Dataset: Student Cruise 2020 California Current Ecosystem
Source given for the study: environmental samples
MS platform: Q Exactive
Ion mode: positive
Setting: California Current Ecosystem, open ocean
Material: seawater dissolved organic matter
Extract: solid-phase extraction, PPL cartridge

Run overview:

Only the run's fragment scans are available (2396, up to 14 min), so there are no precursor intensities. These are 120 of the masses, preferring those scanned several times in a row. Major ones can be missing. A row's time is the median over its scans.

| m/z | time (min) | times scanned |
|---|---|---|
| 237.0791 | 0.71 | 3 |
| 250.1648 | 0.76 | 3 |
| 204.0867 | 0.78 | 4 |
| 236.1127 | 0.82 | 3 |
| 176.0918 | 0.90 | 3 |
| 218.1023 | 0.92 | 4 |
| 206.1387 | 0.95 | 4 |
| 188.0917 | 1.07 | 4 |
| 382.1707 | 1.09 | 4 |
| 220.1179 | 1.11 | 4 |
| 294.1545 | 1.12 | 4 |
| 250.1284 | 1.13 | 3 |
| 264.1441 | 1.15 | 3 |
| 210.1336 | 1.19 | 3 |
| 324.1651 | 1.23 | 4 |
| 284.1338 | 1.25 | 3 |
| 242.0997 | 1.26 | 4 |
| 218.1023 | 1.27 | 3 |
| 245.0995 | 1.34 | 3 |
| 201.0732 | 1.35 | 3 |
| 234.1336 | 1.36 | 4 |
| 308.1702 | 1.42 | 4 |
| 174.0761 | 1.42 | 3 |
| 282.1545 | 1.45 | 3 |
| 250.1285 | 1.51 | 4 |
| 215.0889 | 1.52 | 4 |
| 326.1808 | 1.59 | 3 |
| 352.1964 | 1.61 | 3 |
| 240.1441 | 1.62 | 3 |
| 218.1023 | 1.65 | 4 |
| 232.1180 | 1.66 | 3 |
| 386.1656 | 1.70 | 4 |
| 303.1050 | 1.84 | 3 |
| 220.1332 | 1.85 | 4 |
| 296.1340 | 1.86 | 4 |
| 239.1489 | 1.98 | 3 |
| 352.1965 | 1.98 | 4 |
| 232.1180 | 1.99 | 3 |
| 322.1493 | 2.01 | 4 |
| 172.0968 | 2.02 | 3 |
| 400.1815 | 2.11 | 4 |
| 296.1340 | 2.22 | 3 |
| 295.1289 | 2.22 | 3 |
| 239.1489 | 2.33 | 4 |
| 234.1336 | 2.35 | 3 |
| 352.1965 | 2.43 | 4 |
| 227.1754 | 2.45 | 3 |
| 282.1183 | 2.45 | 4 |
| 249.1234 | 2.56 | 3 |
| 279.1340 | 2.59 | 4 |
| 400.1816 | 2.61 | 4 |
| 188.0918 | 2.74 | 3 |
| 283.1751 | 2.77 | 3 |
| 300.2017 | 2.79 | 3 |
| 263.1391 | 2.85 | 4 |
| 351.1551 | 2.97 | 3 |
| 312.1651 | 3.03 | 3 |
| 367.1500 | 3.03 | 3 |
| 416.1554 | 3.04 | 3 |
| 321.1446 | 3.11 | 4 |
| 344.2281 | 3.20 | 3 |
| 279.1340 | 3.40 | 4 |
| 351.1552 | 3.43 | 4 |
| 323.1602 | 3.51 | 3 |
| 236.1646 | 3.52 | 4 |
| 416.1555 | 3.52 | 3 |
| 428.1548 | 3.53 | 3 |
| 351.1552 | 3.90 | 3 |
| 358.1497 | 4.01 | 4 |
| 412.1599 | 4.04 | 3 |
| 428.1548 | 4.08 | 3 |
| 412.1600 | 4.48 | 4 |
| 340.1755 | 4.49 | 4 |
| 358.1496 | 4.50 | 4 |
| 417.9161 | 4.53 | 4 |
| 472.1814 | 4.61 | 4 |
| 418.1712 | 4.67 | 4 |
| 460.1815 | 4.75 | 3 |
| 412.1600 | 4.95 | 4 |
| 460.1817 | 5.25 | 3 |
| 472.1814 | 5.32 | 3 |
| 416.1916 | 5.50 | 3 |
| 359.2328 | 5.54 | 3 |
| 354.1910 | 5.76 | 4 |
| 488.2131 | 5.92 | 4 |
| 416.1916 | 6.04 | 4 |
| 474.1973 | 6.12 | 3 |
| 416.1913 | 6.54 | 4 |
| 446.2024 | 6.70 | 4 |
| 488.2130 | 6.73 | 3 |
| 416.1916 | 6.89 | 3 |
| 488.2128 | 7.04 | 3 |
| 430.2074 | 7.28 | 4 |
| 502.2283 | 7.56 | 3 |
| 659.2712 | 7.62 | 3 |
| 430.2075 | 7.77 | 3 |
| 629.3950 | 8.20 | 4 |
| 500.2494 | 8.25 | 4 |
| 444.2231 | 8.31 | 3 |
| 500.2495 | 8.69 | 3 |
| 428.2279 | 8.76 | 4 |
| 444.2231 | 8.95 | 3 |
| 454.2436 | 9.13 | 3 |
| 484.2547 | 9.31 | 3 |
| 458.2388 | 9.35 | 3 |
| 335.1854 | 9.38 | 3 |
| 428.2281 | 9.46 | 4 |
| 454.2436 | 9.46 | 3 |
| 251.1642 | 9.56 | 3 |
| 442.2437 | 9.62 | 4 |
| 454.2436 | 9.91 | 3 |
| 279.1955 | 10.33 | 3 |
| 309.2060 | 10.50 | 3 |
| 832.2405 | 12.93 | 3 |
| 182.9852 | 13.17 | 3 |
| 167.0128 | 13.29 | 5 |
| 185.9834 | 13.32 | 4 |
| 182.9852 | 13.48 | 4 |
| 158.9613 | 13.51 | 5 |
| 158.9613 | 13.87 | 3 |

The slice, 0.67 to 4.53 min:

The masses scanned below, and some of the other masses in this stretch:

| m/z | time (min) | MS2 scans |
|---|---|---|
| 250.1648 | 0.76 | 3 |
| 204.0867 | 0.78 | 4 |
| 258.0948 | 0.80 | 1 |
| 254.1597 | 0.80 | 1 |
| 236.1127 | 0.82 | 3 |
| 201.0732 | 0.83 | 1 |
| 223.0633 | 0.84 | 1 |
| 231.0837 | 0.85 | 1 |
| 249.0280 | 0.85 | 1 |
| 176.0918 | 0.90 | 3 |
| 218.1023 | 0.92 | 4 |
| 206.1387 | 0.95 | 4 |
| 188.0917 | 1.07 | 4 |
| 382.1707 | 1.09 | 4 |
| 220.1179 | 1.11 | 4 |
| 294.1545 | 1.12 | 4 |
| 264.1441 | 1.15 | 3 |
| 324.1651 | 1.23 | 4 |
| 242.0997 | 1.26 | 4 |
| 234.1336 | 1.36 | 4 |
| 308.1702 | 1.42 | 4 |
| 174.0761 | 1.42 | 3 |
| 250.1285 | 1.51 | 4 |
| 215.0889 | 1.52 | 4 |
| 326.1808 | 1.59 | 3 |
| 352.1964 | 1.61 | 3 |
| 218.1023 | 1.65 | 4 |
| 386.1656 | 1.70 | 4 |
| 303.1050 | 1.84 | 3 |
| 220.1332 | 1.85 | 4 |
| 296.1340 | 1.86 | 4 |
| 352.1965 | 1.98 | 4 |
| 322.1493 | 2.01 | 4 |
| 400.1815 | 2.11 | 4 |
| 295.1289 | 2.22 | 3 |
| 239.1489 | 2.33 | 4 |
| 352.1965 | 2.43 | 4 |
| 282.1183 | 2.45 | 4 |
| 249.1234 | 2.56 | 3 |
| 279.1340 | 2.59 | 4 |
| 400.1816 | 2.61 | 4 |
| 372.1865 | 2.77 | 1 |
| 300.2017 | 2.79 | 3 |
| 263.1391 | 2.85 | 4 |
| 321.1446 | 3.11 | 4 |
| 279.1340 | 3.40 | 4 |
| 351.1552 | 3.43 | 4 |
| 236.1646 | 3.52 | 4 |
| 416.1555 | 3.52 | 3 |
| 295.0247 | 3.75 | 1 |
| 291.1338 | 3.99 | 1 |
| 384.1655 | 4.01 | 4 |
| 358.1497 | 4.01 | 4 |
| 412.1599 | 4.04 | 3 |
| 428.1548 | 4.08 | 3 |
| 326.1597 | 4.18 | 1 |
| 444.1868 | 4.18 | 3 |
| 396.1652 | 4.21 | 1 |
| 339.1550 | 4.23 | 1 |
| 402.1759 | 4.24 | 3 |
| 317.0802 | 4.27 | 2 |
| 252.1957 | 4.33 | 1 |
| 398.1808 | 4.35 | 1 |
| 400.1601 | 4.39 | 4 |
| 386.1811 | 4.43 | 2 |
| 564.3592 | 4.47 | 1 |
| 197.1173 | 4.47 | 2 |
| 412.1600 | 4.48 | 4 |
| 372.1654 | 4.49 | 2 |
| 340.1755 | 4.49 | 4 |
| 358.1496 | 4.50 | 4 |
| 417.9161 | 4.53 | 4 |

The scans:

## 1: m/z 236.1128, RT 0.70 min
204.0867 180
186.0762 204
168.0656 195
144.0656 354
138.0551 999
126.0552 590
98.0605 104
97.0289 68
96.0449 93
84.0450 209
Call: Likely Methyl 2-acetamido-2-deoxy-glucopyranoside, COC1OC(CO)C(O)C(O)C1NC(C)=O or a close isomer (C9H17NO6, [M+H]+). Likely class: Organooxygen compounds.
Annotated peaks: 84.0450 C4H6NO+; 96.0449 C5H6NO+; 97.0289 C5H5O2+; 98.0605 C5H8NO+; 126.0552 C6H8NO2+; 138.0551 C7H8NO2+; 144.0656 C6H10NO3+ (loss of C3H8O3); 168.0656 C8H10NO3+; 186.0762 C8H12NO4+; 204.0867 C8H14NO5+ (loss of CH4O)

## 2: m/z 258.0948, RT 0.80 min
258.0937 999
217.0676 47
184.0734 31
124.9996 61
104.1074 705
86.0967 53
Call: Elutes with scan 1, and together they fit one molecule, C9H17NO6, as [M+H]+ there and [M+Na]+ here. Without that clue: Formula candidates: C9H17NNaO6+ 0.53; C15H16NOS+ 0.41. Top candidate: [M+Na]+ of C9H17NO6. Assuming C9H17NNaO6+: fragment formulas: 104.1074 C5H14NO+, 86.0967 C5H12N+. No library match.

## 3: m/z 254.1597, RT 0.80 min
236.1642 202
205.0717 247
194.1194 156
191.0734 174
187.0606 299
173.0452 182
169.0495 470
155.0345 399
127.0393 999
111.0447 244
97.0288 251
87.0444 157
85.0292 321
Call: Tentative composition C10H24NO6+. This spectrum alone may not be enough to confirm it.

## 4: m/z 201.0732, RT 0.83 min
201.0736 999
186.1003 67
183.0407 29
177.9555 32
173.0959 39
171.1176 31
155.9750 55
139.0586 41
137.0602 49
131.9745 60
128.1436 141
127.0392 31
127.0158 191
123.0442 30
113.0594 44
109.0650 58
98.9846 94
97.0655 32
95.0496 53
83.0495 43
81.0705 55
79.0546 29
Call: Tentative composition C7H14NaO5+. A better scan would help confirm this.

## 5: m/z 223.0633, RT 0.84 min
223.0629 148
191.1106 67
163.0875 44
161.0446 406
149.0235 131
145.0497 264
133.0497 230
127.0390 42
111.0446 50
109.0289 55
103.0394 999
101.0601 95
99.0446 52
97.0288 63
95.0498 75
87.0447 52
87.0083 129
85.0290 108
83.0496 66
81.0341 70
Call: Fragments with one fitting formula: 145.0497 C6H9O4+, 133.0497 C5H9O4+, 103.0394 C4H7O3+, 101.0601 C5H9O2+, 99.0446 C5H7O2+, 95.0498 C6H7O+, 87.0447 C4H7O2+, 87.0083 C3H3O3+, 85.0290 C4H5O2+, 83.0496 C5H7O+, 81.0341 C5H5O+. No formula scored well. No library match.

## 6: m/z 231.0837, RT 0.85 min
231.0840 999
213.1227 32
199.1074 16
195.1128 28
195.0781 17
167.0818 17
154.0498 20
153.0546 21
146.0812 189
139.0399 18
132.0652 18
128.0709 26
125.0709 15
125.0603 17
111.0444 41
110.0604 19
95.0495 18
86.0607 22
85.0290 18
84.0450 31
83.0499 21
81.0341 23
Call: Tentative composition C8H16NaO6+.

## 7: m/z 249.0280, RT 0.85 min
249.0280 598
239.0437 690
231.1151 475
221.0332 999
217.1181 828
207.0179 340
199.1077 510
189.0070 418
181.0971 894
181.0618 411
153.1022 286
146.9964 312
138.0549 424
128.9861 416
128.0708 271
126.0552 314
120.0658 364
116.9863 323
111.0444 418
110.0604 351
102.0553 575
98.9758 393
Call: Likely calcium adduct ion: CaC7H13O7+. A better scan would help confirm this.

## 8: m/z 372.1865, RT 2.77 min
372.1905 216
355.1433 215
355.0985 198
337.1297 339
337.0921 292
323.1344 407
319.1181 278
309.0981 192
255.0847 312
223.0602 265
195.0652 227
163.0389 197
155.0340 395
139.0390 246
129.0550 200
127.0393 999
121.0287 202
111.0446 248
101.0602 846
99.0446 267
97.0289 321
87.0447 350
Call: Ion C14H30NO10+, likely [M+NH4]+ of C14H26O10; structure open.
Annotated peaks: 87.0447 C4H7O2+; 97.0289 C5H5O2+; 99.0446 C5H7O2+; 101.0602 C5H9O2+; 111.0446 C6H7O2+; 121.0287 C7H5O2+; 127.0393 C6H7O3+; 129.0550 C6H9O3+; 139.0390 C7H7O3+; 155.0340 C7H7O4+; 163.0389 C9H7O3+; 195.0652 C10H11O4+; 323.1344 C13H23O9+; 372.1905 precursor

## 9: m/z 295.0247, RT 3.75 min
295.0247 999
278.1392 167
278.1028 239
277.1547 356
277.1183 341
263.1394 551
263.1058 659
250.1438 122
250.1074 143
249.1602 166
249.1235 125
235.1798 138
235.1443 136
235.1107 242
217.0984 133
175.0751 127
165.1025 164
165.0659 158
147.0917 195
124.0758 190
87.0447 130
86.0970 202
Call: Fragments with one fitting formula: 87.0447 C4H7O2+, 86.0970 C5H12N+. Often a marker: 86.0970 (leucine or isoleucine immonium); isomers are possible. No formula scored well. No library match.

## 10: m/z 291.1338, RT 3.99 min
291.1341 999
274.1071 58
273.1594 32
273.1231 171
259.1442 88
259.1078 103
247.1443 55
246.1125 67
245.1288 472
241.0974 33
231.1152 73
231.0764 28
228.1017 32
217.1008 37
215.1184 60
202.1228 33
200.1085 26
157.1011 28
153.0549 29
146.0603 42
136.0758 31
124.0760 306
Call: Ion formula C15H19N2O4+; adduct and structure open.
Annotated peaks: 124.0760 C7H10NO+; 136.0758 C8H10NO+; 146.0603 C9H8NO+; 153.0549 C8H9O3+; 157.1011 C12H13+; 200.1085 C13H14NO+ (loss of C2H5NO3); 202.1228 C13H16NO+ (loss of C2H3NO3); 215.1184 C13H15N2O+ (loss of C2H4O3); 228.1017 C14H14NO2+ (loss of CH5NO2); 231.0764 C12H11N2O3+ (loss of C3H8O); 241.0974 C14H13N2O2+; 245.1288 C14H17N2O2+ (loss of CH2O2); 246.1125 C14H16NO3+ (loss of CH3NO); 247.1443 C14H19N2O2+ (loss of CO2); 259.1078 C14H15N2O3+ (loss of CH4O); 291.1341 precursor

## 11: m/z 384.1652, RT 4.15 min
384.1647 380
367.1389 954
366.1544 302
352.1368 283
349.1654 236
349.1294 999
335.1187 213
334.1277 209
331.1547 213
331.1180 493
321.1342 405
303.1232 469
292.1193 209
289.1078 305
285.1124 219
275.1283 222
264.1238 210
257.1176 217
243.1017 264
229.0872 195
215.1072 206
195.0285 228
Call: Ion formula C18H26NO8+; adduct and structure open.
Annotated peaks: 195.0285 C9H7O5+; 215.1072 C14H15O2+; 243.1017 C15H15O3+; 257.1176 C16H17O3+; 264.1238 C14H18NO4+; 275.1283 C16H19O4+; 285.1124 C17H17O4+; 289.1078 C16H17O5+; 292.1193 C15H18NO5+ (loss of C3H8O3); 303.1232 C17H19O5+; 321.1342 C17H21O6+ (loss of CH5NO2); 331.1180 C18H19O6+ (loss of 2 H2O + NH3); 349.1294 C18H21O7+ (loss of H2O + NH3); 367.1389 C18H23O8+ (loss of NH3); 384.1647 precursor

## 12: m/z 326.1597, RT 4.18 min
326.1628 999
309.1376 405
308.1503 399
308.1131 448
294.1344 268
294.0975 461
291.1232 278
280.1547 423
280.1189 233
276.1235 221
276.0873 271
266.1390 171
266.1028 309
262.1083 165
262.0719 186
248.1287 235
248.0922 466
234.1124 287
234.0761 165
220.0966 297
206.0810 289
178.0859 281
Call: Ion C16H24NO6+, likely [M+H]+ of C16H23NO6; structure open. Likely class: Carboxylic acids and derivatives.
Annotated peaks: 178.0859 C10H12NO2+; 206.0810 C11H12NO3+; 220.0966 C12H14NO3+; 234.1124 C13H16NO3+ (loss of C3H8O3); 248.0922 C13H14NO4+; 248.1287 C14H18NO3+ (loss of C2H6O3); 262.1083 C14H16NO4+; 266.1028 C13H16NO5+ (loss of C3H8O); 266.1390 C14H20NO4+ (loss of C2H4O2); 276.1235 C15H18NO4+; 280.1189 C14H18NO5+ (loss of C2H6O); 280.1547 C15H22NO4+ (loss of CH2O2); 291.1232 C16H19O5+ (loss of H2O + NH3); 294.1344 C15H20NO5+ (loss of CH4O); 308.1503 C16H22NO5+ (loss of H2O); 326.1628 precursor

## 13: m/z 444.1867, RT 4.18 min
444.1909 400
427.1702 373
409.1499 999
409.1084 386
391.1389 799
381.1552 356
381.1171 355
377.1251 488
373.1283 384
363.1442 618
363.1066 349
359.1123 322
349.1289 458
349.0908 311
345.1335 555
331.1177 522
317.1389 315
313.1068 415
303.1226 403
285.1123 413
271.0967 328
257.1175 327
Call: Ion C20H30NO10+, likely [M+NH4]+ of C20H26O10; structure open.
Annotated peaks: 285.1123 C17H17O4+; 317.1389 C18H21O5+; 345.1335 C19H21O6+; 349.1289 C18H21O7+; 363.1442 C19H23O7+; 373.1283 C20H21O7+; 377.1251 C19H21O8+; 381.1552 C19H25O8+ (loss of CH5NO2); 391.1389 C20H23O8+ (loss of 2 H2O + NH3); 409.1499 C20H25O9+ (loss of H2O + NH3); 444.1909 precursor

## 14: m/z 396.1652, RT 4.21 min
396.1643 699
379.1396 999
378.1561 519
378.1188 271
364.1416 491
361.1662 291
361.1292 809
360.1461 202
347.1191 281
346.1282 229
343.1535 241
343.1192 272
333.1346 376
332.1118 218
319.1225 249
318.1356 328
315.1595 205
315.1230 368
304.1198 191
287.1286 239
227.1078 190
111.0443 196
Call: Ion formula C19H26NO8+; adduct and structure open.
Annotated peaks: 111.0443 C6H7O2+; 227.1078 C15H15O2+; 287.1286 C17H19O4+; 304.1198 C16H18NO5+ (loss of C3H8O3); 315.1230 C18H19O5+; 318.1356 C17H20NO5+ (loss of C2H6O3); 333.1346 C18H21O6+ (loss of CH5NO2); 343.1192 C19H19O6+ (loss of 2 H2O + NH3); 360.1461 C19H22NO6+ (loss of 2 H2O); 361.1292 C19H21O7+ (loss of H2O + NH3); 378.1561 C19H24NO7+ (loss of H2O); 379.1396 C19H23O8+ (loss of NH3); 396.1643 precursor

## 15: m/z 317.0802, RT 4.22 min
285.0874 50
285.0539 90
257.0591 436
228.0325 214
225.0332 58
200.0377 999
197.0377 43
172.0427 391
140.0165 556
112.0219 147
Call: Ion C12H17N2O6S+, likely [M+H]+ of C12H16N2O6S; structure open. Likely class: Carboxylic acids and derivatives.
Possible structures for C12H16N2O6S [M+H]+ (probability): COC(=O)CNC(=O)C1CSC2(C(=O)OC)CCC(=O)N12 (in silico): 0.11; something else: 0.89
Annotated peaks: 112.0219 C5H6NS+; 140.0165 C6H6NOS+; 172.0427 C7H10NO2S+; 197.0377 C8H9N2O2S+; 200.0377 C8H10NO3S+; 225.0332 C9H9N2O3S+ (loss of C3H8O3); 228.0325 C9H10NO4S+ (loss of C3H7NO2); 257.0591 C10H13N2O4S+ (loss of C2H4O2); 285.0539 C11H13N2O5S+ (loss of CH4O)

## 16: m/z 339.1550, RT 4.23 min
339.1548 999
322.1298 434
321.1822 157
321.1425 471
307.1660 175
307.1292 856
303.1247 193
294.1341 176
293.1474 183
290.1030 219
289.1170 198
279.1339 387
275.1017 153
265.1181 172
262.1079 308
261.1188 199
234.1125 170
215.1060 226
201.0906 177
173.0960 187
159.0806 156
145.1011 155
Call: Ion formula C16H23N2O6+; adduct and structure open.
Annotated peaks: 145.1011 C11H13+; 159.0806 C11H11O+; 173.0960 C12H13O+; 234.1125 C13H16NO3+; 262.1079 C14H16NO4+ (loss of C2H7NO2); 279.1339 C14H19N2O4+ (loss of C2H4O2); 290.1030 C15H16NO5+; 294.1341 C15H20NO5+ (loss of CH3NO); 307.1292 C15H19N2O5+ (loss of CH4O); 322.1298 C16H20NO6+ (loss of NH3); 339.1548 precursor

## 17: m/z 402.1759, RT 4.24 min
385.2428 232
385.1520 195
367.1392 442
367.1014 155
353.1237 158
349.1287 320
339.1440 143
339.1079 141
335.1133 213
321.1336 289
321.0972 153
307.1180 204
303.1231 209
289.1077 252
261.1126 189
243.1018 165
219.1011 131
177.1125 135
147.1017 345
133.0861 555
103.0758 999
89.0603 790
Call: Ion C18H28NO9+, likely [M+NH4]+ of C18H24O9; structure open.
Annotated peaks: 89.0603 C4H9O2+; 103.0758 C5H11O2+; 133.0861 C6H13O3+; 147.1017 C7H15O3+; 177.1125 C8H17O4+; 243.1018 C15H15O3+; 261.1126 C15H17O4+; 289.1077 C16H17O5+; 303.1231 C17H19O5+; 307.1180 C16H19O6+; 321.0972 C16H17O7+; 321.1336 C17H21O6+; 335.1133 C17H19O7+; 339.1079 C16H19O8+; 339.1440 C17H23O7+ (loss of CH5NO2); 349.1287 C18H21O7+ (loss of 2 H2O + NH3); 353.1237 C17H21O8+; 367.1392 C18H23O8+ (loss of H2O + NH3)

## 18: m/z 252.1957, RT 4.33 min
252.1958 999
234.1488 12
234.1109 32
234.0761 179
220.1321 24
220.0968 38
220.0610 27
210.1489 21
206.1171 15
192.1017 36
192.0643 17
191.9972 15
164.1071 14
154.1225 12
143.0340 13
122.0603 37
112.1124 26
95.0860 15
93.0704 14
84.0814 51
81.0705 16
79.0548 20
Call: Tentative composition C15H26NO2+.

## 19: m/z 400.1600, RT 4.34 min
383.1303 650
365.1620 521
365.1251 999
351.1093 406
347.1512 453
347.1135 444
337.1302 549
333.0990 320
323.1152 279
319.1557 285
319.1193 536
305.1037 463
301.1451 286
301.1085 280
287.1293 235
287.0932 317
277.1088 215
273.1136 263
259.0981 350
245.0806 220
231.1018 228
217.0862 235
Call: Ion C18H26NO9+, likely [M+NH4]+ of C18H22O9; structure open.
Annotated peaks: 217.0862 C13H13O3+; 231.1018 C14H15O3+; 259.0981 C15H15O4+; 273.1136 C16H17O4+; 277.1088 C15H17O5+; 287.0932 C16H15O5+; 287.1293 C17H19O4+; 301.1085 C17H17O5+; 305.1037 C16H17O6+; 319.1193 C17H19O6+; 337.1302 C17H21O7+ (loss of CH5NO2); 347.1135 C18H19O7+ (loss of 2 H2O + NH3); 351.1093 C17H19O8+; 365.1251 C18H21O8+ (loss of H2O + NH3)

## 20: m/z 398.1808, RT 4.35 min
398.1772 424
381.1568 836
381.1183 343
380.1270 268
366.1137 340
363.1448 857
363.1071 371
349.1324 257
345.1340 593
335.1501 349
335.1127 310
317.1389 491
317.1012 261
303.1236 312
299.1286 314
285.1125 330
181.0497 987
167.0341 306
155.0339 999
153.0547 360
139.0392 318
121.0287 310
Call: Ion formula C19H28NO8+; adduct and structure open.
Annotated peaks: 121.0287 C7H5O2+; 139.0392 C7H7O3+; 153.0547 C8H9O3+; 155.0339 C7H7O4+; 167.0341 C8H7O4+; 181.0497 C9H9O4+; 285.1125 C17H17O4+; 299.1286 C18H19O4+; 303.1236 C17H19O5+; 317.1389 C18H21O5+; 335.1127 C17H19O7+; 335.1501 C18H23O6+ (loss of CH5NO2); 345.1340 C19H21O6+ (loss of 2 H2O + NH3); 363.1448 C19H23O7+ (loss of H2O + NH3)

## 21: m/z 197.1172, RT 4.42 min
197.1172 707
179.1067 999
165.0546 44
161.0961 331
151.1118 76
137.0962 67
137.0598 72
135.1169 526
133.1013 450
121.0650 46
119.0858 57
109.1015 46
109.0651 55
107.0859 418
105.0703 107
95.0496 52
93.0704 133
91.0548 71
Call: [M+H]+, C11H16O3, CC1(C)CC(O)CC2(C)OC(=O)C=C12, Loliolide [level 2]. Compound class: Organoheterocyclic compounds / Benzofurans.
Annotated peaks: 91.0548 C7H7+; 93.0704 C7H9+; 95.0496 C6H7O+; 105.0703 C8H9+ (loss of C3H8O3); 107.0859 C8H11+ (loss of C3H6O3); 109.0651 C7H9O+ (loss of C4H8O2); 109.1015 C8H13+ (loss of C3H4O3); 119.0858 C9H11+ (loss of C2H6O3); 121.0650 C8H9O+ (loss of C3H8O2); 133.1013 C10H13+ (loss of CH2O2 + H2O); 135.1169 C10H15+ (loss of CH2O3); 137.0598 C8H9O2+ (loss of C3H8O); 137.0962 C9H13O+ (loss of C2H4O2); 151.1118 C10H15O+ (loss of CH2O2); 161.0961 C11H13O+ (loss of 2 H2O); 179.1067 C11H15O2+ (loss of H2O); 197.1172 precursor

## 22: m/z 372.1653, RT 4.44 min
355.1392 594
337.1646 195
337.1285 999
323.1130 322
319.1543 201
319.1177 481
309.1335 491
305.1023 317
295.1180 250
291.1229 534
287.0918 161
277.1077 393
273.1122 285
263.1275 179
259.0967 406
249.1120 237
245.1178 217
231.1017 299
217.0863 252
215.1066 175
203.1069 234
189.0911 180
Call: Ion C17H26NO8+, likely [M+NH4]+ of C17H22O8; structure open.
Annotated peaks: 189.0911 C12H13O2+; 203.1069 C13H15O2+; 215.1066 C14H15O2+; 231.1017 C14H15O3+; 245.1178 C15H17O3+; 249.1120 C14H17O4+; 259.0967 C15H15O4+; 273.1122 C16H17O4+; 277.1077 C15H17O5+; 287.0918 C16H15O5+; 291.1229 C16H19O5+; 295.1180 C15H19O6+ (loss of C2H7NO2); 305.1023 C16H17O6+; 309.1335 C16H21O6+ (loss of CH5NO2); 319.1177 C17H19O6+ (loss of 2 H2O + NH3); 323.1130 C16H19O7+; 337.1285 C17H21O7+ (loss of H2O + NH3); 355.1392 C17H23O8+ (loss of NH3)

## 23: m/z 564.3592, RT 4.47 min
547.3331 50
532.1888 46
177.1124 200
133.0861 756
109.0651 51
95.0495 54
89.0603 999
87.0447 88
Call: Best structure, with high confidence: dodecaethylene glycol, OCCOCCOCCOCCOCCOCCOCCOCCOCCOCCOCCOCCO (C24H50O13, [M+NH4]+). Likely class: Organooxygen compounds.
Possible structures for C24H50O13 [M+NH4]+ (probability): dodecaethylene glycol, OCCOCCOCCOCCOCCOCCOCCOCCOCCOCCOCCOCCO: 0.92; something else: 0.08
Annotated peaks: 87.0447 C4H7O2+; 89.0603 C4H9O2+; 95.0495 C6H7O+; 109.0651 C7H9O+; 133.0861 C6H13O3+; 177.1124 C8H17O4+; 547.3331 C24H51O13+ (loss of NH3)

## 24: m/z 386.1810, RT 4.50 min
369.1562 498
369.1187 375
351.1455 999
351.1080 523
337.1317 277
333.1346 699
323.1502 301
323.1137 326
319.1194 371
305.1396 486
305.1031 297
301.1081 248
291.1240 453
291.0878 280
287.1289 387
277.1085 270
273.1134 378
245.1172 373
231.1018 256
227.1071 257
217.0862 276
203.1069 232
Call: Ion C18H28NO8+, likely [M+NH4]+ of C18H24O8; structure open.
Annotated peaks: 203.1069 C13H15O2+; 227.1071 C15H15O2+; 245.1172 C15H17O3+; 273.1134 C16H17O4+; 277.1085 C15H17O5+; 287.1289 C17H19O4+; 291.0878 C15H15O6+; 291.1240 C16H19O5+; 301.1081 C17H17O5+; 305.1031 C16H17O6+; 305.1396 C17H21O5+; 319.1194 C17H19O6+; 323.1137 C16H19O7+; 323.1502 C17H23O6+ (loss of CH5NO2); 333.1346 C18H21O6+ (loss of 2 H2O + NH3); 351.1455 C18H23O7+ (loss of H2O + NH3); 369.1562 C18H25O8+ (loss of NH3)

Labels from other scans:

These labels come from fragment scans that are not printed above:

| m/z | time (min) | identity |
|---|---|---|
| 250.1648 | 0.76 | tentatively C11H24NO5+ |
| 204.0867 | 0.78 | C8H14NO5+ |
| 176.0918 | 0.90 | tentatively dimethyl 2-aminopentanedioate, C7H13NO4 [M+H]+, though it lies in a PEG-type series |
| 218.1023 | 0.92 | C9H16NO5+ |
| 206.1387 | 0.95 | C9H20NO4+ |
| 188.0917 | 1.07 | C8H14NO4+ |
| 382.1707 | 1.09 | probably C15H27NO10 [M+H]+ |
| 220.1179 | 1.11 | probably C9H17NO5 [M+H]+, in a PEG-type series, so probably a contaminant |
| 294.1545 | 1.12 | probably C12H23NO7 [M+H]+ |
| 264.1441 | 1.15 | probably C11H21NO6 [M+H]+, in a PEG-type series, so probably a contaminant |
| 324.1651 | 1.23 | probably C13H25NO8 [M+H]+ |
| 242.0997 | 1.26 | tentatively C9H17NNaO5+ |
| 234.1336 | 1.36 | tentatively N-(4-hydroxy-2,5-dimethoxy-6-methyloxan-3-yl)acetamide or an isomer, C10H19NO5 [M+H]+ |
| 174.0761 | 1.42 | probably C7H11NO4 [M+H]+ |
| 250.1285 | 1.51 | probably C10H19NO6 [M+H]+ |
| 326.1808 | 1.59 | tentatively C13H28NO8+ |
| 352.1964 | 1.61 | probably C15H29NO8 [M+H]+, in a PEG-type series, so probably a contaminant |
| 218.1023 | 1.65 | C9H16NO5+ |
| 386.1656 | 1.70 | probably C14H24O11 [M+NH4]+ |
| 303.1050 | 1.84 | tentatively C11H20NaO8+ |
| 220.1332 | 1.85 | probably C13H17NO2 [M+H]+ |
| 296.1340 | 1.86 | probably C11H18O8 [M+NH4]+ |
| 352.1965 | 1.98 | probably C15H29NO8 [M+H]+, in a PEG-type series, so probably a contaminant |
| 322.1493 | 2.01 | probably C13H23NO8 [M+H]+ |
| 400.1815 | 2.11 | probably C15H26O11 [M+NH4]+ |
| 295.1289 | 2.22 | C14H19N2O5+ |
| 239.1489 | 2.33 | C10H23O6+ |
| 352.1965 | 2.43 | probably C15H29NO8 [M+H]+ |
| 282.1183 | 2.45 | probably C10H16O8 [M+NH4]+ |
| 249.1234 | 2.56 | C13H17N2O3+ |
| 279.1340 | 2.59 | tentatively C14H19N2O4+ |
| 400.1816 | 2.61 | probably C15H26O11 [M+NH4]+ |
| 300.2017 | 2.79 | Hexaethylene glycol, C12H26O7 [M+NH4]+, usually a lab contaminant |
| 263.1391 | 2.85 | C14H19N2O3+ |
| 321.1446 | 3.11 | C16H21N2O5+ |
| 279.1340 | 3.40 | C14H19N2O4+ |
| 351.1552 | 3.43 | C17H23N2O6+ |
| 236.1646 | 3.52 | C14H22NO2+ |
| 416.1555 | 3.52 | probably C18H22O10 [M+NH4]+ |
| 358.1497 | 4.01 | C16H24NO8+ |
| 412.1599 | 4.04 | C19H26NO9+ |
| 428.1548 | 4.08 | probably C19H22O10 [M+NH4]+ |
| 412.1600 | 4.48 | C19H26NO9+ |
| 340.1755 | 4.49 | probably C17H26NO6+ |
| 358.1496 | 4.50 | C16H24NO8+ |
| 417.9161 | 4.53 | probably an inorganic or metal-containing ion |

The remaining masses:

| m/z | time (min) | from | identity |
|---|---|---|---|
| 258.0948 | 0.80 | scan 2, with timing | probably [M+Na]+ of the molecule that gives 236.1127 (likely Methyl 2-acetamido-2-deoxy-glucopyranoside or an isomer) |
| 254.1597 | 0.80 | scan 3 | tentatively C10H24NO6+ |
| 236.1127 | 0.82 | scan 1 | likely Methyl 2-acetamido-2-deoxy-glucopyranoside or an isomer, C9H17NO6 [M+H]+ |
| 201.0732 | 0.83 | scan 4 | tentatively C7H14NaO5+ |
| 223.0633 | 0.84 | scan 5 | no label |
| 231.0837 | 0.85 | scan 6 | tentatively C8H16NaO6+ |
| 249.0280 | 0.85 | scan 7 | probably a calcium adduct ion |
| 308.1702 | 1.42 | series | probably a PEG-type polymer or detergent, one of a series 44.026 Da apart in neutral mass |
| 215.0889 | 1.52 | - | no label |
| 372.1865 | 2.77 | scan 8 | probably C14H26O10 [M+NH4]+ |
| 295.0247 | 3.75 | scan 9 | no label |
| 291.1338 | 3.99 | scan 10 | C15H19N2O4+ |
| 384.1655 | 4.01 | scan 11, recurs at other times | C18H26NO8+ (perhaps background, or a peak's tail) |
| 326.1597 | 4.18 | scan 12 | probably C16H23NO6 [M+H]+ |
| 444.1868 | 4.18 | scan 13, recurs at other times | probably C20H26O10 [M+NH4]+ (perhaps background, or a peak's tail) |
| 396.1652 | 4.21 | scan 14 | C19H26NO8+ |
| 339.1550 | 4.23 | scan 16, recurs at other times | C16H23N2O6+ (perhaps background, or a peak's tail) |
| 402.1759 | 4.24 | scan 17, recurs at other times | probably C18H24O9 [M+NH4]+ (perhaps background, or a peak's tail) |
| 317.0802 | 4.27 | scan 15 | probably C12H16N2O6S [M+H]+ |
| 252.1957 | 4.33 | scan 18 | tentatively C15H26NO2+ |
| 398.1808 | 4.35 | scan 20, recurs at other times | C19H28NO8+ (perhaps background, or a peak's tail) |
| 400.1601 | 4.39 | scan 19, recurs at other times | probably C18H22O9 [M+NH4]+ (perhaps background, or a peak's tail) |
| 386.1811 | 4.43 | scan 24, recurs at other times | probably C18H24O8 [M+NH4]+ (perhaps background, or a peak's tail) |
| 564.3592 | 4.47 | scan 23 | dodecaethylene glycol, C24H50O13 [M+NH4]+, usually a lab contaminant |
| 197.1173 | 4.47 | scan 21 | putatively Loliolide, C11H16O3 [M+H]+ |
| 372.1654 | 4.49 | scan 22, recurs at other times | probably C17H22O8 [M+NH4]+ (perhaps background, or a peak's tail) |

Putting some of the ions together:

- At 0.82 min, 2 masses probably come from one molecule, likely Methyl 2-acetamido-2-deoxy-glucopyranoside or an isomer (C9H17NO6): 236.1127 [M+H]+ and 258.0948 [M+Na]+.